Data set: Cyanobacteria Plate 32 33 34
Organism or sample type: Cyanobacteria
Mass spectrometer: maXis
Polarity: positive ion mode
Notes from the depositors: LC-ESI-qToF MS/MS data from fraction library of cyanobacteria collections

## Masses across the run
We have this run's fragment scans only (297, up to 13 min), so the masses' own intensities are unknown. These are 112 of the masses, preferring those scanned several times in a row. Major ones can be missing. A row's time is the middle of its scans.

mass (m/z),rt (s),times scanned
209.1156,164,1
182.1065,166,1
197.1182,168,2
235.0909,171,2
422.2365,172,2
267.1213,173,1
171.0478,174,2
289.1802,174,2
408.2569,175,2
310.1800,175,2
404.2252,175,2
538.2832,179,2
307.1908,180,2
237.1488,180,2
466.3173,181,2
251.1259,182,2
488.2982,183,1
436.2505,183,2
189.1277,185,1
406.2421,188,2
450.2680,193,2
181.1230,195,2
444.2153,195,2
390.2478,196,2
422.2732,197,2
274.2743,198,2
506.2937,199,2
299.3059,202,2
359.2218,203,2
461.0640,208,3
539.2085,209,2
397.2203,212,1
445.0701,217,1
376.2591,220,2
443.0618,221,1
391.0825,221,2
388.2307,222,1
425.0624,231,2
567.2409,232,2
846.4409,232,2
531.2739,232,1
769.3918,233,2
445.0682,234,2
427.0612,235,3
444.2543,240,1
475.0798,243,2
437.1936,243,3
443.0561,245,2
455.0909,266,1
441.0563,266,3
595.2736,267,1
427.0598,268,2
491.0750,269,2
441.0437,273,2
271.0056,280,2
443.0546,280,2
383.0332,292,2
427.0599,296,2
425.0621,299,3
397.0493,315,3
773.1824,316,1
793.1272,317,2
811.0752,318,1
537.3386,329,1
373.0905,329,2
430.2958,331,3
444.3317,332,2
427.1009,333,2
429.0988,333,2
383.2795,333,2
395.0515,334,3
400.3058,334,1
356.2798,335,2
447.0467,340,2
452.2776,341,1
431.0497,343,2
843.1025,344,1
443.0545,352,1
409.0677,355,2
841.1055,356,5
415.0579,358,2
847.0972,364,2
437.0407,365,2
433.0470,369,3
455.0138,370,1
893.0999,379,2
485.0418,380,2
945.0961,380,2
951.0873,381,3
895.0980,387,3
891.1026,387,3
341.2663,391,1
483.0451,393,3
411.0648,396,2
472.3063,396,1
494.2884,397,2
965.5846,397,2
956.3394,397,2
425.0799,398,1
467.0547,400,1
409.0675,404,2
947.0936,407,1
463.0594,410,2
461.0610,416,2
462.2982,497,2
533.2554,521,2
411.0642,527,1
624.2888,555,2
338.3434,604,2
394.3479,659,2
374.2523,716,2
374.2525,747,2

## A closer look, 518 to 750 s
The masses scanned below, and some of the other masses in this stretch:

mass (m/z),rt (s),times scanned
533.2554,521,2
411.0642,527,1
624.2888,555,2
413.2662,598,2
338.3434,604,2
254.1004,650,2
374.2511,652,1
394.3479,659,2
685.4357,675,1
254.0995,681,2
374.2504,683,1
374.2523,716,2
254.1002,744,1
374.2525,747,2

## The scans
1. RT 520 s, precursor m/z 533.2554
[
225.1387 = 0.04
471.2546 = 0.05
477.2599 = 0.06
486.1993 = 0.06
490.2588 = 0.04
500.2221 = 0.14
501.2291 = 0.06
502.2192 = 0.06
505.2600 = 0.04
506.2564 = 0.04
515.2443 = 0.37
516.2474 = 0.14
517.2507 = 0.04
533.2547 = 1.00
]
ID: Likely formula C33H32N4O3 ([M+H]+, ion C33H33N4O3+). Class: Tetrapyrroles and derivatives.
Peaks:
- 225.1387: C15H17N2+
- 471.2546: C32H31N4+ (CH2O3 lost)
- 500.2221: C32H28N4O2+•
- 501.2291: C32H29N4O2+ (CH4O lost)
- 505.2600: C32H33N4O2+ (CO lost)
- 515.2443: C33H31N4O2+ (H2O lost)
- 533.2547: precursor

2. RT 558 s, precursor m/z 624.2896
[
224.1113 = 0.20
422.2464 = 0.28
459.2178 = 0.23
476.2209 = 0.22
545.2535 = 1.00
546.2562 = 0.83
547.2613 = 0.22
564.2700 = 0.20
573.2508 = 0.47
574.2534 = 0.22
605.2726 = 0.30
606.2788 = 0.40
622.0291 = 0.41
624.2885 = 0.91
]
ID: Mass differences fit H2O to 606.2788, C2H4O2 to 564.2700. Candidate ion formulas, none certain: C34H40F2N3O6+, score 0.32.

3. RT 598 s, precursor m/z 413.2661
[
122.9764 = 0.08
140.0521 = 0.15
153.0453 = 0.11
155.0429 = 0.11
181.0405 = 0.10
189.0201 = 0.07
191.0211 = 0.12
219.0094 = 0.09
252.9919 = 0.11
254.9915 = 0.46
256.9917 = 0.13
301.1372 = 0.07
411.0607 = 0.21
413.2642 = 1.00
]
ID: The ion is C24H38NaO4+. A better scan would help confirm this. Much of the strong signal is not assigned to this ion.

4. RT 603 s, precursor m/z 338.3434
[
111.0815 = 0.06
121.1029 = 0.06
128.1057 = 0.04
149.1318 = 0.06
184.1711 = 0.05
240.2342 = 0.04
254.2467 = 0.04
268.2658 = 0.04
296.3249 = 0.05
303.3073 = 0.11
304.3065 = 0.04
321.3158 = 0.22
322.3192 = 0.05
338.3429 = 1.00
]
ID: The ion is C22H44NO+. A better scan would help confirm this.

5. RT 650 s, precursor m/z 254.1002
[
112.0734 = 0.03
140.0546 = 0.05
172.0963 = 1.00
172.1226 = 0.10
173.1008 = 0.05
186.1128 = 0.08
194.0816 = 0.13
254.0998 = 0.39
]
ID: Likely formula C10H17NO5 ([M+Na]+, ion C10H17NNaO5+). Class: Carboxylic acids and derivatives.
Ranked candidates for C10H17NO5 [M+Na]+:
- 2-[acetyl(2-acetyloxyethyl)amino]ethyl acetate, CC(=O)OCCN(CCOC(C)=O)C(C)=O, p=0.42
- (2-acetamido-3-acetyloxybutyl) acetate, CC(=O)NC(COC(C)=O)C(C)OC(C)=O, p=0.04
- CC(=O)OCC(COC(C)=O)N(C)C(C)=O (in silico), p=0.03
- other, p=0.51
Peaks:
- 172.0963: C8H14NO3+ (C2H3NaO2 lost)
- 186.1128: C9H16NO3+ (CHNaO2 lost)
- 194.0816: C10H12NO3+
- 254.0998: precursor

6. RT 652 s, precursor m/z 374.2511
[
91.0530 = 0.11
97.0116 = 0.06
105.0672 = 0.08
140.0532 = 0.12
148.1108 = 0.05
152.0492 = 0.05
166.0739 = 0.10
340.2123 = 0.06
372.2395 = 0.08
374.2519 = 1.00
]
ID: Ion formula probably C23H36NOS+. A better scan would help confirm this.

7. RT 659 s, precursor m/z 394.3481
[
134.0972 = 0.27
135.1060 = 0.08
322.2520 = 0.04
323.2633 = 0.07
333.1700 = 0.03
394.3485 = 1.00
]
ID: [M+H]+ of C28H43N, probably DODPA, CC(C)(C)CC(C)(C)c1ccc(Nc2ccc(C(C)(C)CC(C)(C)C)cc2)cc1.
Ranked candidates for C28H43N [M+H]+:
- DODPA, CC(C)(C)CC(C)(C)c1ccc(Nc2ccc(C(C)(C)CC(C)(C)C)cc2)cc1, p=0.78
- other, p=0.22
Peaks:
- 134.0972: C9H12N+
- 322.2520: C23H32N+ (C5H12 lost)
- 394.3485: precursor

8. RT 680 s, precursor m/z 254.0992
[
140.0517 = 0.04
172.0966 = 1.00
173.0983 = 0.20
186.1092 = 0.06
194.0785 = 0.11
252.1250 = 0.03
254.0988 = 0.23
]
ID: Likely formula C10H17NO5 ([M+Na]+, ion C10H17NNaO5+). Class: Carboxylic acids and derivatives.
Ranked candidates for C10H17NO5 [M+Na]+:
- 2-[acetyl(2-acetyloxyethyl)amino]ethyl acetate, CC(=O)OCCN(CCOC(C)=O)C(C)=O, p=0.42
- (2-acetamido-3-acetyloxybutyl) acetate, CC(=O)NC(COC(C)=O)C(C)OC(C)=O, p=0.04
- CC(=O)OCC(COC(C)=O)N(C)C(C)=O (in silico), p=0.03
- other, p=0.51
Peaks:
- 172.0966: C8H14NO3+ (C2H3NaO2 lost)
- 194.0785: C8H13NNaO3+ (C2H4O2 lost)
- 254.0988: precursor

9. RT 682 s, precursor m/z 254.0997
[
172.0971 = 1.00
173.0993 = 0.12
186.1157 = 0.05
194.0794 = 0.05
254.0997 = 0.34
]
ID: Likely formula C10H17NO5 ([M+Na]+, ion C10H17NNaO5+). Class: Carboxylic acids and derivatives.
Ranked candidates for C10H17NO5 [M+Na]+:
- 2-[acetyl(2-acetyloxyethyl)amino]ethyl acetate, CC(=O)OCCN(CCOC(C)=O)C(C)=O, p=0.42
- (2-acetamido-3-acetyloxybutyl) acetate, CC(=O)NC(COC(C)=O)C(C)OC(C)=O, p=0.04
- CC(=O)OCC(COC(C)=O)N(C)C(C)=O (in silico), p=0.03
- other, p=0.51
Peaks:
- 172.0971: C8H14NO3+ (C2H3NaO2 lost)
- 194.0794: C8H13NNaO3+ (C2H4O2 lost)
- 254.0997: precursor

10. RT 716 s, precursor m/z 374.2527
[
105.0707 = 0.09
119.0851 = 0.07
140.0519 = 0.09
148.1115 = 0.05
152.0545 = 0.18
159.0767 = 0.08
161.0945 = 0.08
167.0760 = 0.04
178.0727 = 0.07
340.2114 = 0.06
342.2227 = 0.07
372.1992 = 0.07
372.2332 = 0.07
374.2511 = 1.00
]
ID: The ion is C23H36NOS+. Class: Fatty Acyls.
Peaks:
- 105.0707: C8H9+
- 119.0851: C9H11+
- 148.1115: C10H14N+
- 167.0760: C9H13NS+•
- 340.2114: C22H30NS+
- 342.2227: C22H32NS+ (CH4O lost)
- 374.2511: precursor

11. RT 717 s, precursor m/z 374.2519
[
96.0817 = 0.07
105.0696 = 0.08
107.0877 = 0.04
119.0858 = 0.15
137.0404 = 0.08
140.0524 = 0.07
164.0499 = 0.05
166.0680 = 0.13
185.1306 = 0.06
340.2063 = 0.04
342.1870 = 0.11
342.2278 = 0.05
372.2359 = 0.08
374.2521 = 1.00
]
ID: [M+H]+ of C23H35NOS; best candidate, uncertain: Curacin A, C=CCC(CCC(C)=CC=CCCC=CC1CSC(C2CC2C)=N1)OC.

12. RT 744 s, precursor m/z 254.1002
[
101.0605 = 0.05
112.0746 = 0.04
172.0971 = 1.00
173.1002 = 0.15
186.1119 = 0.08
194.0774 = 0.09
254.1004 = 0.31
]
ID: Likely formula C10H17NO5 ([M+Na]+, ion C10H17NNaO5+).
Ranked candidates for C10H17NO5 [M+Na]+:
- 2-[acetyl(2-acetyloxyethyl)amino]ethyl acetate, CC(=O)OCCN(CCOC(C)=O)C(C)=O, p=0.42
- (2-acetamido-3-acetyloxybutyl) acetate, CC(=O)NC(COC(C)=O)C(C)OC(C)=O, p=0.04
- CC(=O)OCC(COC(C)=O)N(C)C(C)=O (in silico), p=0.03
- other, p=0.51
Peaks:
- 101.0605: C5H9O2+
- 112.0746: C6H10NO+
- 172.0971: C8H14NO3+ (C2H3NaO2 lost)
- 186.1119: C9H16NO3+ (CHNaO2 lost)
- 194.0774: C8H13NNaO3+ (C2H4O2 lost)
- 254.1004: precursor

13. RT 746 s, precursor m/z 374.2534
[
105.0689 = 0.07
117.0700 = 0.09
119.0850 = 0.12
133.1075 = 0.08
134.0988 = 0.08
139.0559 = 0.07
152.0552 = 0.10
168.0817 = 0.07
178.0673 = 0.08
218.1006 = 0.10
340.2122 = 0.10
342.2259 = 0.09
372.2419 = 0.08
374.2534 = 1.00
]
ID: [M+H]+ of C23H35NOS; best candidate, uncertain: Curacin A, C=CCC(CCC(C)=CC=CCCC=CC1CSC(C2CC2C)=N1)OC.
Ranked candidates for C23H35NOS [M+H]+:
- Curacin A, C=CCC(CCC(C)=CC=CCCC=CC1CSC(C2CC2C)=N1)OC, p=0.55
- other, p=0.45
Peaks:
- 105.0689: C8H9+
- 117.0700: C9H9+
- 119.0850: C9H11+
- 134.0988: C6H16NS+
- 168.0817: C12H10N+
- 178.0673: C10H12NS+
- 218.1006: C13H16NS+
- 342.2259: C22H32NS+ (CH4O lost)
- 374.2534: precursor

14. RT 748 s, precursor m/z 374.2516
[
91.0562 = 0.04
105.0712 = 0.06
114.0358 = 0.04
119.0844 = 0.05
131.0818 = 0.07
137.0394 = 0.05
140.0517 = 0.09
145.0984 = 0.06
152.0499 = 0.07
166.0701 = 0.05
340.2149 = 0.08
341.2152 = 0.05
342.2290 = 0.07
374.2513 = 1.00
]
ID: Tentatively Curacin A, C=CCC(CCC(C)=CC=CCCC=CC1CSC(C2CC2C)=N1)OC or a related isomer (C23H35NOS, [M+H]+).

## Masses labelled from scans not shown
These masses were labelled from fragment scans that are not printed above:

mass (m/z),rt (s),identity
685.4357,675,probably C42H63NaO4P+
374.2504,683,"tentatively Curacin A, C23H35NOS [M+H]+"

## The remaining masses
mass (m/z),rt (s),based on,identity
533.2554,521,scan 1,probably C33H32N4O3 [M+H]+
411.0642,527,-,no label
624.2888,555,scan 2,no label
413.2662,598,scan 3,probably C24H38NaO4+ (the spectrum may be mixed)
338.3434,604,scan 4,probably C22H44NO+
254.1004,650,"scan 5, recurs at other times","probably C10H17NO5 [M+Na]+ (perhaps background, or a peak's tail)"
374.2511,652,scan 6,tentatively C23H36NOS+
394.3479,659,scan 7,"likely DODPA, C28H43N [M+H]+, usually a lab contaminant"
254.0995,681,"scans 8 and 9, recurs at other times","probably C10H17NO5 [M+Na]+ (perhaps background, or a peak's tail)"
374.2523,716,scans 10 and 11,"tentatively Curacin A, C23H35NOS [M+H]+"
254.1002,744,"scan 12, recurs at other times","probably C10H17NO5 [M+Na]+ (perhaps background, or a peak's tail)"
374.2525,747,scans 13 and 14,"tentatively Curacin A, C23H35NOS [M+H]+"